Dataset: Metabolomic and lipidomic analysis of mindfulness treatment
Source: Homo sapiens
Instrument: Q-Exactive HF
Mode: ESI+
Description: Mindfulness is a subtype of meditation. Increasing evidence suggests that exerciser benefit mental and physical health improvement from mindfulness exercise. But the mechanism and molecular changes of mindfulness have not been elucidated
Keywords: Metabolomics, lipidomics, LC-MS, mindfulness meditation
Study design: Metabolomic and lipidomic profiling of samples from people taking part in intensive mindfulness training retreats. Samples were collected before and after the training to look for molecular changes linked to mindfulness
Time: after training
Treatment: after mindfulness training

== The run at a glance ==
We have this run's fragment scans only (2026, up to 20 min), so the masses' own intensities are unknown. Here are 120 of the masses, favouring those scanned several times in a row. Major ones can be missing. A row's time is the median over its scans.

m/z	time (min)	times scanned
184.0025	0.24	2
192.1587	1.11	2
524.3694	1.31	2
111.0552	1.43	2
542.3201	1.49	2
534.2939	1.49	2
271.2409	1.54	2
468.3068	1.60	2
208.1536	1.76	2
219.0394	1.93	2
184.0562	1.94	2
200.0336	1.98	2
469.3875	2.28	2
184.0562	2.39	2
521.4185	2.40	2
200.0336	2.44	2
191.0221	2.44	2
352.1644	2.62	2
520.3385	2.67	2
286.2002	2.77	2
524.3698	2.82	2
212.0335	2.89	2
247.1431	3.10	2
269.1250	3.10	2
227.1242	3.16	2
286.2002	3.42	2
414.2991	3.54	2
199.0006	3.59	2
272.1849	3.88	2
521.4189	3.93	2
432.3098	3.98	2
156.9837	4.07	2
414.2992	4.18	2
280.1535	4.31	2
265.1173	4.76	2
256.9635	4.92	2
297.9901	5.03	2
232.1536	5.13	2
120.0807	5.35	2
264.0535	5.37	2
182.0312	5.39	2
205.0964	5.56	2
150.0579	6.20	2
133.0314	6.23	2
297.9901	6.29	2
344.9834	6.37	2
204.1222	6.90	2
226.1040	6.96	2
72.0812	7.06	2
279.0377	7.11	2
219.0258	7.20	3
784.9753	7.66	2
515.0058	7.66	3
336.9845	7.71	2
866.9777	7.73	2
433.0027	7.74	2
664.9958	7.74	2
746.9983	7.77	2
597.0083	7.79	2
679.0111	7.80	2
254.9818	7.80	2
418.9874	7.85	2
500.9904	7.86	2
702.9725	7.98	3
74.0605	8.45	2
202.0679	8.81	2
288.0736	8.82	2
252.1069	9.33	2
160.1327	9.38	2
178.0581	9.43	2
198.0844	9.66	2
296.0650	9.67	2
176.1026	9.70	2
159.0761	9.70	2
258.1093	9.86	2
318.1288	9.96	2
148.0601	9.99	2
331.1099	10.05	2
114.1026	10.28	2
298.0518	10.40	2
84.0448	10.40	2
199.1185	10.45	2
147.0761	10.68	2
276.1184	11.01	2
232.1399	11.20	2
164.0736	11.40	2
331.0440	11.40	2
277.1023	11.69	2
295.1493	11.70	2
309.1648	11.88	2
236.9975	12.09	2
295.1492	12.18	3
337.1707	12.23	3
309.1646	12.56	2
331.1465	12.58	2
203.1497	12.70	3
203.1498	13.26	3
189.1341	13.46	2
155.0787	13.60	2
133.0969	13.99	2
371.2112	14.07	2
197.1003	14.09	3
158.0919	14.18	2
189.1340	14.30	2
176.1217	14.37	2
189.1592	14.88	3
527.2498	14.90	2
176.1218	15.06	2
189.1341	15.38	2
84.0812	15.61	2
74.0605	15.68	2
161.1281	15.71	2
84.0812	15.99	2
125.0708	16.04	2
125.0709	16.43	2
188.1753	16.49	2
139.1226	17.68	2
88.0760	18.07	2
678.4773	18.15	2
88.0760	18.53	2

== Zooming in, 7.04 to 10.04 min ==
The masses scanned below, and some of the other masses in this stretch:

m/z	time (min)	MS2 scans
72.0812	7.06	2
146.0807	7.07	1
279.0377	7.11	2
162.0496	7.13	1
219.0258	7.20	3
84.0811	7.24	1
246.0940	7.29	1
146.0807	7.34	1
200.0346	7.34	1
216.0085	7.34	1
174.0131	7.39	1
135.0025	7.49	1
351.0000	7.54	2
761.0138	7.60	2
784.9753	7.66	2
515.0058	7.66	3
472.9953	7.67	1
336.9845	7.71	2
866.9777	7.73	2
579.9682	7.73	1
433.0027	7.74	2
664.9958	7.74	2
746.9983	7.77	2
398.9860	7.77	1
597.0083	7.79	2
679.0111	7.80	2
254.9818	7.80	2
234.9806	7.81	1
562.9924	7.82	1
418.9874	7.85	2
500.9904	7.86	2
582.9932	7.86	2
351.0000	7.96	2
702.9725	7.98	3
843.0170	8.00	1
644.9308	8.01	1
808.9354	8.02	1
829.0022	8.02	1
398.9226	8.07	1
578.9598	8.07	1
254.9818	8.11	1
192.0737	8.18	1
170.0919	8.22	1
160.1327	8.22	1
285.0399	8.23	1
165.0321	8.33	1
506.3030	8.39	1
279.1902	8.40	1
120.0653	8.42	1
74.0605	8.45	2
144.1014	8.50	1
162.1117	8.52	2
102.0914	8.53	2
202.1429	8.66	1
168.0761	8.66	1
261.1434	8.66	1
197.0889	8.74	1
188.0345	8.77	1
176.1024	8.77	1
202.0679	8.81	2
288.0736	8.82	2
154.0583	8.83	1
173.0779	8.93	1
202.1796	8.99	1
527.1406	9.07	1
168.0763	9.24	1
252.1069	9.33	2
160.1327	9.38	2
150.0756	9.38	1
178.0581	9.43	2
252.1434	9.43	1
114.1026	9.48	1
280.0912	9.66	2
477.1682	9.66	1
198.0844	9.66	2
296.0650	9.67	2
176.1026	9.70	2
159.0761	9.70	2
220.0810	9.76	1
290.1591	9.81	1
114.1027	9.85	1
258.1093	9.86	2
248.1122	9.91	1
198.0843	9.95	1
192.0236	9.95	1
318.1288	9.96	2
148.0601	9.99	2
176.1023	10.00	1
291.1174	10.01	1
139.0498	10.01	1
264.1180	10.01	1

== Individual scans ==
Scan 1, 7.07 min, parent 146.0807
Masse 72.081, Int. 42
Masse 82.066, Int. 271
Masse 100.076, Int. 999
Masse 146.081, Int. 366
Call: C6H12NO3+; most likely C6H11NO3 as [M+H]+. No structure assigned. (p = 0.99).
Annotated peaks: 72.081: C4H10N+ loss of C2H2O3 | 82.066: C5H8N+ loss of CH2O2 + H2O | 100.076: C5H10NO+ loss of CH2O2 | 146.081: precursor
Candidates for C6H11NO3 [M+H]+, with the chance of each: CN1CC(O)CC1C(=O)O, p=30% | O=C(O)C1CCC(O)CN1, p=9% | none of these, p=61%

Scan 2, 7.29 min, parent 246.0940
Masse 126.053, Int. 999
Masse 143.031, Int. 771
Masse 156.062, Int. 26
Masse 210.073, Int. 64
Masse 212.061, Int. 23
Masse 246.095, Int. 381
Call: C8H17NNaO6+; most likely C8H17NO6 as [M+Na]+. No structure assigned. (p = 0.99).
Annotated peaks: 126.053: C4H9NNaO2+ | 143.031: C4H8NaO4+ | 246.095: precursor
Candidates for C8H17NO6 [M+Na]+, with the chance of each: O=CC(NCCO)C(O)C(O)C(O)CO (in silico), p=20% | 2-(2-aminoethoxy)-3,4,5,6-tetrahydroxyhexanal, NCCOC(C=O)C(O)C(O)C(O)CO, p=6% | none of these, p=74%

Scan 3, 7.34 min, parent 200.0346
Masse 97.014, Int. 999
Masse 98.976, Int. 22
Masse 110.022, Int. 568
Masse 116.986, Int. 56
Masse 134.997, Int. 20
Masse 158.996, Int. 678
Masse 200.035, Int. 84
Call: [M+Na]+ of C6H11NO3S; best candidate, uncertain: 2-amino-3-prop-2-enylsulfinylpropanoic acid, C=CC[S+]([O-])CC(N)C(=O)O. (p = 0.62).
Annotated peaks: 110.022: C3H5NNaO2+ loss of C3H6OS | 200.035: precursor
Candidates for C6H11NO3S [M+Na]+, with the chance of each: 2-amino-3-prop-2-enylsulfinylpropanoic acid, C=CC[S+]([O-])CC(N)C(=O)O, p=62% | none of these, p=38%

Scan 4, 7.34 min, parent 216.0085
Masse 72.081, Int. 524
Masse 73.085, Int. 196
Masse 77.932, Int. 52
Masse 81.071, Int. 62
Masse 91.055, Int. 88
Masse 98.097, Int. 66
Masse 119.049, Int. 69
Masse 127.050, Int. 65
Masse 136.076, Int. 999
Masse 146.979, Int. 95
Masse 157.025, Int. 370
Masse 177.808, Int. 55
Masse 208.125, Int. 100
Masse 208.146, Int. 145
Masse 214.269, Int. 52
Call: Elutes with scan 3, and the two masses fit one molecule, C6H11NO3S, as [M+Na]+ there and [M+K]+ here. Going by this scan only: No confident formula. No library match.

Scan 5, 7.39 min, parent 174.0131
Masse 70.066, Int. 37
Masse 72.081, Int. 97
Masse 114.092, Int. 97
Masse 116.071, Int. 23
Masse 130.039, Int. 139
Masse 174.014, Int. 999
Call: No confident formula. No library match.

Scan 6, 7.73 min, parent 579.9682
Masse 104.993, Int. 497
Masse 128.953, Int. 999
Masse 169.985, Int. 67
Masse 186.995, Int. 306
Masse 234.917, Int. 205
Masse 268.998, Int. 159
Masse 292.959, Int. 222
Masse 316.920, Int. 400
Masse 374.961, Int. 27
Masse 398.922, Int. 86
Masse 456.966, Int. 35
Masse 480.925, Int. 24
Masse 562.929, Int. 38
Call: Likely inorganic or metal-containing ion. (p = 0.80)

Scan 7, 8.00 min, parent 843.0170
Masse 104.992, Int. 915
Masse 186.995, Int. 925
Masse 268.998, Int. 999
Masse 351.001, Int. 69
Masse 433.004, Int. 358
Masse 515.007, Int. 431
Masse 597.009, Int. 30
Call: Likely salt cluster ion: C20H30O20Na11+. (p = 0.67)

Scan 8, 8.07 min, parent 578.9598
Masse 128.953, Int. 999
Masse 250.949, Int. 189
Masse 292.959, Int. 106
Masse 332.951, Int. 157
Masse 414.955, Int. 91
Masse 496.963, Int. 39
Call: Likely inorganic or metal-containing ion. (p = 0.80)

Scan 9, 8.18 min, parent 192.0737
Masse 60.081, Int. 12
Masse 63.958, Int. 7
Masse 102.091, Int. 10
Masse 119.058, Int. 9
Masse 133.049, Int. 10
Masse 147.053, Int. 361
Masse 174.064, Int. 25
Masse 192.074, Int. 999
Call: Tentatively 1-Methyl-L-histidine, Cn1cnc(CC(N)C(=O)O)c1 or a related isomer (C7H11N3O2, [M+Na]+). (p = 0.60). Likely class: Carboxylic acids and derivatives.
Annotated peaks: 147.053: C6H8N2NaO+ loss of CH3NO | 174.064: C7H9N3NaO+ loss of H2O | 192.074: precursor
Candidates for C7H11N3O2 [M+Na]+, with the chance of each: 1-Methyl-L-histidine, Cn1cnc(CC(N)C(=O)O)c1, p=39% | 3-methylhistidine, Cn1cncc1CC(N)C(=O)O, p=5% | none of these, p=56%

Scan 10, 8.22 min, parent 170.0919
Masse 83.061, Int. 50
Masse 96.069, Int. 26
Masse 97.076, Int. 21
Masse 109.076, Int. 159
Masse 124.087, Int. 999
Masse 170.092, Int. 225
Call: Comes out with scan 9, and together they fit one molecule, C7H11N3O2, as [M+Na]+ there and [M+H]+ here. [M+H]+ of C7H11N3O2; probably 1-Methyl-L-histidine, Cn1cnc(CC(N)C(=O)O)c1 or a near isomer. (p = 0.75).
Annotated peaks: 83.061: C4H7N2+ loss of C3H5NO2 | 109.076: C6H9N2+ loss of CH3NO2 | 124.087: C6H10N3+ loss of CH2O2 | 170.092: precursor
Candidates for C7H11N3O2 [M+H]+, with the chance of each: 1-Methyl-L-histidine, Cn1cnc(CC(N)C(=O)O)c1, p=39% | 3-methylhistidine, Cn1cncc1CC(N)C(=O)O, p=4% | none of these, p=57%

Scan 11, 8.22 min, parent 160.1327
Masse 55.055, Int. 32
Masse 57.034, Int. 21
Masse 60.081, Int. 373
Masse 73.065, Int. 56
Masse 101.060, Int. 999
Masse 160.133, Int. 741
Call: The ion is C8H18NO2+. (p = 1.00).
Annotated peaks: 60.081: C3H10N+ | 73.065: C4H9O+ loss of C4H9NO | 101.060: C5H9O2+ loss of C3H9N | 160.133: precursor

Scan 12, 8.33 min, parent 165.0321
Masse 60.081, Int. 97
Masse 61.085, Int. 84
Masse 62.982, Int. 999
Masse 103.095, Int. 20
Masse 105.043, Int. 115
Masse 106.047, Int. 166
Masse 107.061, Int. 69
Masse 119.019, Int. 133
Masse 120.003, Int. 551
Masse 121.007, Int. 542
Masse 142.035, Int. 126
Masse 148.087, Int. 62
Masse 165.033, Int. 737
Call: No confident formula. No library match.

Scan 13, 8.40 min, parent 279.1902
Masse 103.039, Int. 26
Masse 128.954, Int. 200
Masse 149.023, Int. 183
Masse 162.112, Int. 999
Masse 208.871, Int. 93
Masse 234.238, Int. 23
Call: Candidate ion formulas, none certain: C12H27N2O5+ 0.33. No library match.

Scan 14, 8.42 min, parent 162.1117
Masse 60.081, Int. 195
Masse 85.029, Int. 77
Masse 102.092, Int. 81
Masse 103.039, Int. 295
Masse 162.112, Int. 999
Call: The ion is C7H16NO3+. (p = 1.00).
Annotated peaks: 60.081: C3H10N+ | 85.029: C4H5O2+ | 102.092: C5H12NO+ loss of C2H4O2 | 103.039: C4H7O3+ loss of C3H9N | 162.112: precursor

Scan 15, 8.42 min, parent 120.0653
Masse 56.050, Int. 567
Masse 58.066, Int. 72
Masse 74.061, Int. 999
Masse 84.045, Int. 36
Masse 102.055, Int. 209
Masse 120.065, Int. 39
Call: C4H10NO3+; most likely C4H9NO3 as [M+H]+. No structure assigned. (p = 1.00).
Annotated peaks: 56.050: C3H6N+ loss of CH2O2 + H2O | 58.066: C3H8N+ loss of CH2O3 | 74.061: C3H8NO+ loss of CH2O2 | 102.055: C4H8NO2+ loss of H2O | 120.065: precursor
Candidates for C4H9NO3 [M+H]+, with the chance of each: threonine, CC(O)C(N)C(=O)O, p=16% | none of these, p=84%

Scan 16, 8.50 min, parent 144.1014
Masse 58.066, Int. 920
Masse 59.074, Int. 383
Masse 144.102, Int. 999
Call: The ion is C7H14NO2+. (p = 0.99).
Annotated peaks: 58.066: C3H8N+ loss of C4H6O2 | 144.102: precursor

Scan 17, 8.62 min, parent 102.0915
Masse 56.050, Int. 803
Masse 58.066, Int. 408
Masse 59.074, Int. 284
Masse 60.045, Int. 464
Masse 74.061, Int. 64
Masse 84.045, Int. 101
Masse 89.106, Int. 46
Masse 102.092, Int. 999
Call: The ion is C5H12NO+. (p = 1.00).
Annotated peaks: 56.050: C3H6N+ loss of C2H6O | 58.066: C3H8N+ loss of C2H4O | 60.045: C2H6NO+ loss of C3H6 | 74.061: C3H8NO+ loss of C2H4 | 102.092: precursor

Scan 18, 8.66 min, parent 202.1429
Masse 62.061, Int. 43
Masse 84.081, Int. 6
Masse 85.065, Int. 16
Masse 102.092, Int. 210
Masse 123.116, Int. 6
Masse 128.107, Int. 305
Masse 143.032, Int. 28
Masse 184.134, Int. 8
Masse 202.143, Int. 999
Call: The ion is C10H20NO3+. (p = 1.00).
Annotated peaks: 62.061: C2H8NO+ | 85.065: C5H9O+ | 102.092: C5H12NO+ | 128.107: C7H14NO+ loss of C3H6O2 | 202.143: precursor

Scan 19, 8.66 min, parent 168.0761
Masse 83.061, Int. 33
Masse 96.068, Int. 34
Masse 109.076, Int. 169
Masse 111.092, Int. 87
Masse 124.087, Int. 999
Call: The ion is C7H10N3O2+. (p = 0.91).
Annotated peaks: 109.076: C6H9N2+ loss of CHNO2 | 124.087: C6H10N3+ loss of CO2
Candidates for C7H9N3O2 [M+H]+, with the chance of each: Cc1ncc(CN)c(C(=O)O)n1 (in silico), p=6% | Spinacine, O=C(O)C1Cc2[nH]cnc2CN1, p=4% | none of these, p=90%

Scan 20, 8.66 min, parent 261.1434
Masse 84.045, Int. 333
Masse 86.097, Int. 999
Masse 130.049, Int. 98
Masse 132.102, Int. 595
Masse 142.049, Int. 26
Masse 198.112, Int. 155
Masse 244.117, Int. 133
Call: Putatively gamma-Glutamylleucine (C11H20N2O5, [M+H]+): CC(C)CC(NC(=O)CCC(N)C(=O)O)C(=O)O Isomers are not excluded.
Annotated peaks: 84.045: C4H6NO+ | 86.097: C5H12N+ | 130.049: C5H8NO3+ | 132.102: C6H14NO2+ | 142.049: C6H8NO3+ | 198.112: C10H16NO3+ loss of CH5NO2 | 244.117: C11H18NO5+ loss of NH3

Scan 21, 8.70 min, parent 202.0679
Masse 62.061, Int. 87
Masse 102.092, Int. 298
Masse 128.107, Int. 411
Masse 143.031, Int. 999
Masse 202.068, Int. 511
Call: C6H13NNaO5+; most likely C6H13NO5 as [M+Na]+. No structure assigned. The call may need more than this one scan. (p = 0.70).
Annotated peaks: 62.061: C2H8NO+ | 143.031: C4H8NaO4+ loss of C2H5NO | 202.068: precursor
Candidates for C6H13NO5 [M+Na]+, with the chance of each: 2-amino-3,4,5,6-tetrahydroxyhexanal, NC(C=O)C(O)C(O)C(O)CO, p=44% | Glucosamine, NC1C(O)OC(CO)C(O)C1O, p=5% | 6-iminohexane-1,2,3,4,5-pentol, N=CC(O)C(O)C(O)C(O)CO, p=3% | none of these, p=48%

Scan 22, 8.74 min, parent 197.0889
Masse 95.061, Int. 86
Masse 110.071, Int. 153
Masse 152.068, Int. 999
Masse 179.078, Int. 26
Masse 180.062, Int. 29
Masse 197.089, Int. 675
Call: Mass differences fit CH3NO to 152.068. Candidate ion formulas, none certain: C7H12F3N2O+ 0.16; C7H14N2NaO3+ 0.11. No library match.

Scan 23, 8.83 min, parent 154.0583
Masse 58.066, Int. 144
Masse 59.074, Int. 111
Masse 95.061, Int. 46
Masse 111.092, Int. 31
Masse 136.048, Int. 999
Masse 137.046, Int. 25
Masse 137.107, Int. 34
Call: [M+Na]+ of C4H9N3O2, probably Creatine, CN(CC(=O)O)C(=N)N. (p = 0.72).
Annotated peaks: 58.066: C3H8N+ loss of CHN2NaO2 | 136.048: C4H7N3NaO+ loss of H2O
Candidates for C4H9N3O2 [M+Na]+, with the chance of each: Creatine, CN(CC(=O)O)C(=N)N, p=72% | none of these, p=28%

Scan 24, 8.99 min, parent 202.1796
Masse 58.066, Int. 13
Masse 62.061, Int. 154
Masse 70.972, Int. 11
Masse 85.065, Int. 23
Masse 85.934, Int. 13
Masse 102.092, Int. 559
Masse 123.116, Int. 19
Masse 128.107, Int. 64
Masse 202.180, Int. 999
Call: Tentatively 4-Hydroxy-1-(2-hydroxyethyl)-2,2,6,6-tetramethylpiperidine, CC1(C)CC(O)CC(C)(C)N1CCO or a related isomer (C11H23NO2, [M+H]+). (p = 0.52).
Annotated peaks: 62.061: C2H8NO+ | 85.065: C5H9O+ | 102.092: C5H12NO+ | 128.107: C7H14NO+ loss of C4H10O | 202.180: precursor
Candidates for C11H23NO2 [M+H]+, with the chance of each: 4-Hydroxy-1-(2-hydroxyethyl)-2,2,6,6-tetramethylpiperidine, CC1(C)CC(O)CC(C)(C)N1CCO, p=39% | 1-(2-hydroxyethyl)-2,2,5,6-tetramethylpiperidin-4-ol, CC1C(O)CC(C)(C)N(CCO)C1C, p=4% | 1-(2-hydroxyethyl)-2,2,5,5-tetramethylpiperidin-4-ol, CC1(C)CN(CCO)C(C)(C)CC1O, p=4% | none of these, p=53%

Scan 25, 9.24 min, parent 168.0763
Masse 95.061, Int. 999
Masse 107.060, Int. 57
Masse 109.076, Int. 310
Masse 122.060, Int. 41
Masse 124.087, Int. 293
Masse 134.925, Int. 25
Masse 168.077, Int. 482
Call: [M+H]+ of C7H9N3O2, probably Spinacine, O=C(O)C1Cc2[nH]cnc2CN1. (p = 0.83). Likely class: Carboxylic acids and derivatives.
Annotated peaks: 95.061: C5H7N2+ loss of C2H3NO2 | 107.060: C6H7N2+ loss of CH3NO2 | 109.076: C6H9N2+ loss of CHNO2 | 124.087: C6H10N3+ loss of CO2 | 168.077: precursor
Candidates for C7H9N3O2 [M+H]+, with the chance of each: Spinacine, O=C(O)C1Cc2[nH]cnc2CN1, p=83% | none of these, p=17%

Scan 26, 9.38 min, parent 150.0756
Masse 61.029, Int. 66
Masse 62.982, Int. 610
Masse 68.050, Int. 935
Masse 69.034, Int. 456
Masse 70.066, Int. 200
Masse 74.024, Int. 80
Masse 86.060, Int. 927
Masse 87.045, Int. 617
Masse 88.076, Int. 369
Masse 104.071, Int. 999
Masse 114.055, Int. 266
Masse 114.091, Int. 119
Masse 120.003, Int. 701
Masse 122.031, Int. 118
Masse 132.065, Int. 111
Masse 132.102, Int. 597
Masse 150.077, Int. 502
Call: [M+H]+ of C5H11NO4; best candidate, uncertain: NC(CC(O)CO)C(=O)O. (p = 0.62). Likely class: Carboxylic acids and derivatives.
Annotated peaks: 61.029: C2H5O2+ loss of C3H7NO2 | 68.050: C4H6N+ | 69.034: C4H5O+ | 70.066: C4H8N+ loss of CH4O4 | 74.024: C2H4NO2+ loss of C3H8O2 | 86.060: C4H8NO+ loss of CH2O2 + H2O | 87.045: C4H7O2+ loss of CH5NO2 | 88.076: C4H10NO+ loss of CH2O3 | 104.071: C4H10NO2+ loss of CH2O2 | 114.055: C5H8NO2+ loss of 2 H2O | 132.065: C5H10NO3+ loss of H2O | 150.077: precursor
Candidates for C5H11NO4 [M+H]+, with the chance of each: NC(CC(O)CO)C(=O)O, p=62% | 2-amino-4,4-dihydroxy-3-methylbutanoic acid, CC(C(O)O)C(N)C(=O)O, p=6% | none of these, p=32%

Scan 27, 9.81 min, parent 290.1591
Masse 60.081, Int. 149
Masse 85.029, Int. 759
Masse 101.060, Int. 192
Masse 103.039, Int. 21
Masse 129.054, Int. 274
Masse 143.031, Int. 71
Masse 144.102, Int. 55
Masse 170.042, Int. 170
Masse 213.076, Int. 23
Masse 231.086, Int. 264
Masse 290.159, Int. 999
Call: A weak lead: CAR 6:1;O2, C13H23NO6, [M+H]+. (p = 0.72).
Annotated peaks: 60.081: C3H10N+ | 85.029: C4H5O2+ | 101.060: C5H9O2+ | 129.054: C6H9O3+ | 144.102: C7H14NO2+ | 231.086: C10H15O6+ loss of C3H9N | 290.159: precursor

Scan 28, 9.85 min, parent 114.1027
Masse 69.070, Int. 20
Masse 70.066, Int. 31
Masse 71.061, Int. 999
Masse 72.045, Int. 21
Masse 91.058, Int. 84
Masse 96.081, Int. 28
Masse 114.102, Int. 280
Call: Best ion formula, uncertain: C5H12N3+. (p = 0.81).
Annotated peaks: 71.061: C3H7N2+ loss of C2H5N | 114.102: precursor

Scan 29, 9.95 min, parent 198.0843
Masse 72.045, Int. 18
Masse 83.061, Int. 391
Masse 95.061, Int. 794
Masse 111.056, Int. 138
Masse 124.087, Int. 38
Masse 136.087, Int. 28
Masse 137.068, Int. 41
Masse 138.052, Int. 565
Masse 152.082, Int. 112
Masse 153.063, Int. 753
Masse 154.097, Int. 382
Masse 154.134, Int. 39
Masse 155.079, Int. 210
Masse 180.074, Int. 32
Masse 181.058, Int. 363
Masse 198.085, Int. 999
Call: [M+Na]+ of C6H13N3O3, probably Citrulline, NC(=O)NCCCC(N)C(=O)O. (p = 0.86). Likely class: Carboxylic acids and derivatives.
Annotated peaks: 83.061: C4H7N2+ | 95.061: C5H7N2+ | 111.056: C5H7N2O+ | 124.087: C6H10N3+ | 137.068: C5H10N2NaO+ loss of CH3NO2 | 138.052: C5H9NNaO2+ loss of CH4N2O | 153.063: C5H10N2NaO2+ loss of CH3NO | 155.079: C5H12N2NaO2+ loss of HNCO | 180.074: C6H11N3NaO2+ loss of H2O | 181.058: C6H10N2NaO3+ loss of NH3 | 198.085: precursor
Candidates for C6H13N3O3 [M+Na]+, with the chance of each: Citrulline, NC(=O)NCCCC(N)C(=O)O, p=86% | none of these, p=14%

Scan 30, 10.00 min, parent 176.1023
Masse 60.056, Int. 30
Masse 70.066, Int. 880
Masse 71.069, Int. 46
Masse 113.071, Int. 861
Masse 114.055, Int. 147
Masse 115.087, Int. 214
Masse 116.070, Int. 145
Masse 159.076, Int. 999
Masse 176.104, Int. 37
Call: Comes out with scan 29, and the two masses fit one molecule, C6H13N3O3, as [M+Na]+ there and [M+H]+ here. [M+H]+ of Citrulline (C6H13N3O3); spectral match. NC(=O)NCCCC(N)C(=O)O.
Annotated peaks: 70.066: C4H8N+ | 113.071: C5H9N2O+ loss of CH5NO2 | 114.055: C5H8NO2+ loss of CH6N2O | 115.087: C5H11N2O+ loss of CH3NO2 | 116.070: C5H10NO2+ (*CCCC(N)C(=O)O) | 159.076: C6H11N2O3+ loss of NH3 | 176.104: precursor

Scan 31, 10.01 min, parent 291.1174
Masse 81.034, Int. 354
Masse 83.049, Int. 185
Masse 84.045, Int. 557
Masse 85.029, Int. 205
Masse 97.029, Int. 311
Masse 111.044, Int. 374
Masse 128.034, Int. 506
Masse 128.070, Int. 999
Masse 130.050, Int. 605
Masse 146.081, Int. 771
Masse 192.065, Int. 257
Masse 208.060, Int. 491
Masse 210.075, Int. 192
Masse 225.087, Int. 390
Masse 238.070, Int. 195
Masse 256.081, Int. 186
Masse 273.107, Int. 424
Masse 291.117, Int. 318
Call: Best ion formula, uncertain: C11H19N2O7+. (p = 0.85).
Annotated peaks: 81.034: C5H5O+ | 83.049: C5H7O+ | 84.045: C4H6NO+ | 85.029: C4H5O2+ | 97.029: C5H5O2+ | 111.044: C6H7O2+ | 128.034: C5H6NO3+ | 128.070: C6H10NO2+ | 130.050: C5H8NO3+ | 146.081: C6H12NO3+ | 192.065: C10H10NO3+ | 208.060: C10H10NO4+ | 210.075: C10H12NO4+ | 225.087: C10H13N2O4+ | 238.070: C11H12NO5+ loss of 2 H2O + NH3 | 256.081: C11H14NO6+ loss of H2O + NH3 | 291.117: precursor

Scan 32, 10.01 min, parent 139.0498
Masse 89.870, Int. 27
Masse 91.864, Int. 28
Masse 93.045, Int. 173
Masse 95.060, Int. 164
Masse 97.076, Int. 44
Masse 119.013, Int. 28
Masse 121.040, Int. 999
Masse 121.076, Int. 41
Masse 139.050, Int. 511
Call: [M+H]+ of C6H6N2O2; probably Urocanic acid, O=C(O)C=Cc1cnc[nH]1 or a near isomer. (p = 0.75).
Annotated peaks: 93.045: C5H5N2+ loss of CH2O2 | 95.060: C5H7N2+ loss of CO2 | 121.040: C6H5N2O+ loss of H2O | 139.050: precursor
Candidates for C6H6N2O2 [M+H]+, with the chance of each: Urocanic acid, O=C(O)C=Cc1cnc[nH]1, p=40% | none of these, p=60%

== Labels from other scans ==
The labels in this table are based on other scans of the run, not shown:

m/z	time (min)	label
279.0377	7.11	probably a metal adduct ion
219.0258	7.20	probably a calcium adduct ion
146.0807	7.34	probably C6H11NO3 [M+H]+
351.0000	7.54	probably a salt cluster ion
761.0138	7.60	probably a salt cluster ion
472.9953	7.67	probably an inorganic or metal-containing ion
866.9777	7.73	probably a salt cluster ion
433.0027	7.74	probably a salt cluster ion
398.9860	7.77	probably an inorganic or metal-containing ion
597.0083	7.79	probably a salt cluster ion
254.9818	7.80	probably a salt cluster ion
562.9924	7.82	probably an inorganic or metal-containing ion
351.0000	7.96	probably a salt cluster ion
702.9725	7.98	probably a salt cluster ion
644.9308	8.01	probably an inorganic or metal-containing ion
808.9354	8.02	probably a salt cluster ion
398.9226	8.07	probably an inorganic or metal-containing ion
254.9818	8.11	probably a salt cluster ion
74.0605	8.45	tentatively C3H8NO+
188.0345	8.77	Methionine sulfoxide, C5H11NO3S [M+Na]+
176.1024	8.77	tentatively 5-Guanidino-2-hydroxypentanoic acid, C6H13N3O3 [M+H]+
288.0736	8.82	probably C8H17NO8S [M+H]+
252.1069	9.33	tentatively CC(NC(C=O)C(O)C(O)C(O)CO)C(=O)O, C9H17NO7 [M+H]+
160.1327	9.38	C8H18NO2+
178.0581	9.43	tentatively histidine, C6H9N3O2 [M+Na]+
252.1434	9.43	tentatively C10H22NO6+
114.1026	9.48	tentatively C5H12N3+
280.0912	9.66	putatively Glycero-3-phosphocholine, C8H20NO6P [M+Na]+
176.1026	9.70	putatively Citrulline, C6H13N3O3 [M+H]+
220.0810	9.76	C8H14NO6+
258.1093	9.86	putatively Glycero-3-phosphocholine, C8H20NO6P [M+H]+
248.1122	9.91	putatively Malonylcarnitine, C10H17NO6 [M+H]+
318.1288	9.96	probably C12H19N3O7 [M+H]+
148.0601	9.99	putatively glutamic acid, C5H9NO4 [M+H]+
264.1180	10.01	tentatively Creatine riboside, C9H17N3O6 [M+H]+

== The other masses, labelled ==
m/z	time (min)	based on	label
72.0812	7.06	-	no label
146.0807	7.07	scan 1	probably C6H11NO3 [M+H]+
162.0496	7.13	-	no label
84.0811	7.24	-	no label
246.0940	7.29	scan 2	probably C8H17NO6 [M+Na]+
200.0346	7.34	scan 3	tentatively 2-amino-3-prop-2-enylsulfinylpropanoic acid, C6H11NO3S [M+Na]+
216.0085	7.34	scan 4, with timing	probably [M+K]+ of the molecule that gives 200.0346 (tentatively 2-amino-3-prop-2-enylsulfinylpropanoic acid)
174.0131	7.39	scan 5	no label
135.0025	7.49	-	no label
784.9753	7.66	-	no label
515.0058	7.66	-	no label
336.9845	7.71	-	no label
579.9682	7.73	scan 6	probably an inorganic or metal-containing ion
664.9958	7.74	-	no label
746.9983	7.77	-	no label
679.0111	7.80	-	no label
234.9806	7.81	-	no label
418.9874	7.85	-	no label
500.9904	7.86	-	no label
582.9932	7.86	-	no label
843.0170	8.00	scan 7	probably a salt cluster ion
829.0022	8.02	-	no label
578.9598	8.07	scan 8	probably an inorganic or metal-containing ion
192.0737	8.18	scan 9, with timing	probably [M+Na]+ of the molecule that gives 170.0919 (likely 1-Methyl-L-histidine or an isomer)
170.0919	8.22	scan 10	likely 1-Methyl-L-histidine or an isomer, C7H11N3O2 [M+H]+
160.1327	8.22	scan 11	C8H18NO2+
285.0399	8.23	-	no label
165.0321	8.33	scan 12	no label
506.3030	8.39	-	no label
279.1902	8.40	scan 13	no label
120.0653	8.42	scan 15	probably C4H9NO3 [M+H]+
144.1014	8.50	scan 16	C7H14NO2+
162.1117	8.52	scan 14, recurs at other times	C7H16NO3+ (perhaps background, or a peak's tail)
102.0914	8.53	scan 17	C5H12NO+
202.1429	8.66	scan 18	C10H20NO3+
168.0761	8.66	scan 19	C7H10N3O2+
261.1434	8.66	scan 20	putatively gamma-Glutamylleucine or an isomer, C11H20N2O5 [M+H]+
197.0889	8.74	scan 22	no label
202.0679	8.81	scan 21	probably C6H13NO5 [M+Na]+
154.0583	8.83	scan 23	likely Creatine, C4H9N3O2 [M+Na]+
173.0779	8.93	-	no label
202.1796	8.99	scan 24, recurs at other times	tentatively 4-Hydroxy-1-(2-hydroxyethyl)-2,2,6,6-tetramethylpiperidine or an isomer, C11H23NO2 [M+H]+, usually a lab contaminant (perhaps background, or a peak's tail)
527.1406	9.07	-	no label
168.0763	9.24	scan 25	likely Spinacine, C7H9N3O2 [M+H]+
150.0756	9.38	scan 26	tentatively NC(CC(O)CO)C(=O)O, C5H11NO4 [M+H]+
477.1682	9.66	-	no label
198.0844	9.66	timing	probably [M+Na]+ of the molecule that gives 176.1026 (putatively Citrulline)
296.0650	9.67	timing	probably [M+K]+ of the molecule that gives 280.0912 (putatively Glycero-3-phosphocholine)
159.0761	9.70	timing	probably [M+H-NH3]+ of the molecule that gives 176.1026 (putatively Citrulline)
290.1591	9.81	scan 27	tentatively CAR 6:1;O2, C13H23NO6 [M+H]+
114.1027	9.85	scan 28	tentatively C5H12N3+
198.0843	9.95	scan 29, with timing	probably [M+Na]+ of the molecule that gives 176.1023 (putatively Citrulline)
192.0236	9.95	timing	probably [M+2Na-H]+ of the molecule that gives 148.0601 (putatively glutamic acid)
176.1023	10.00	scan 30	putatively Citrulline, C6H13N3O3 [M+H]+
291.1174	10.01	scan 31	tentatively C11H19N2O7+
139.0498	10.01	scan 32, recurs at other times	likely Urocanic acid or an isomer, C6H6N2O2 [M+H]+ (perhaps background, or a peak's tail)

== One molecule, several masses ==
- At 7.34 min, 2 masses probably come from one molecule, tentatively 2-amino-3-prop-2-enylsulfinylpropanoic acid (C6H11NO3S): 200.0346 [M+Na]+ and 216.0085 [M+K]+.
- At 8.22 min, 2 masses probably come from one molecule, likely 1-Methyl-L-histidine or an isomer (C7H11N3O2): 170.0919 [M+H]+ and 192.0737 [M+Na]+.
- At 9.66 min, 2 masses probably come from one molecule, putatively Glycero-3-phosphocholine (C8H20NO6P): 280.0912 [M+Na]+ and 296.0650 [M+K]+.
- At 9.70 min, 3 masses probably come from one molecule, putatively Citrulline (C6H13N3O3): 176.1026 [M+H]+, 198.0844 [M+Na]+ and 159.0761 [M+H-NH3]+.
- At 9.99 min, 2 masses probably come from one molecule, putatively glutamic acid (C5H9NO4): 148.0601 [M+H]+ and 192.0236 [M+2Na-H]+.
- At 10.00 min, 2 masses probably come from one molecule, putatively Citrulline (C6H13N3O3): 176.1023 [M+H]+ and 198.0843 [M+Na]+.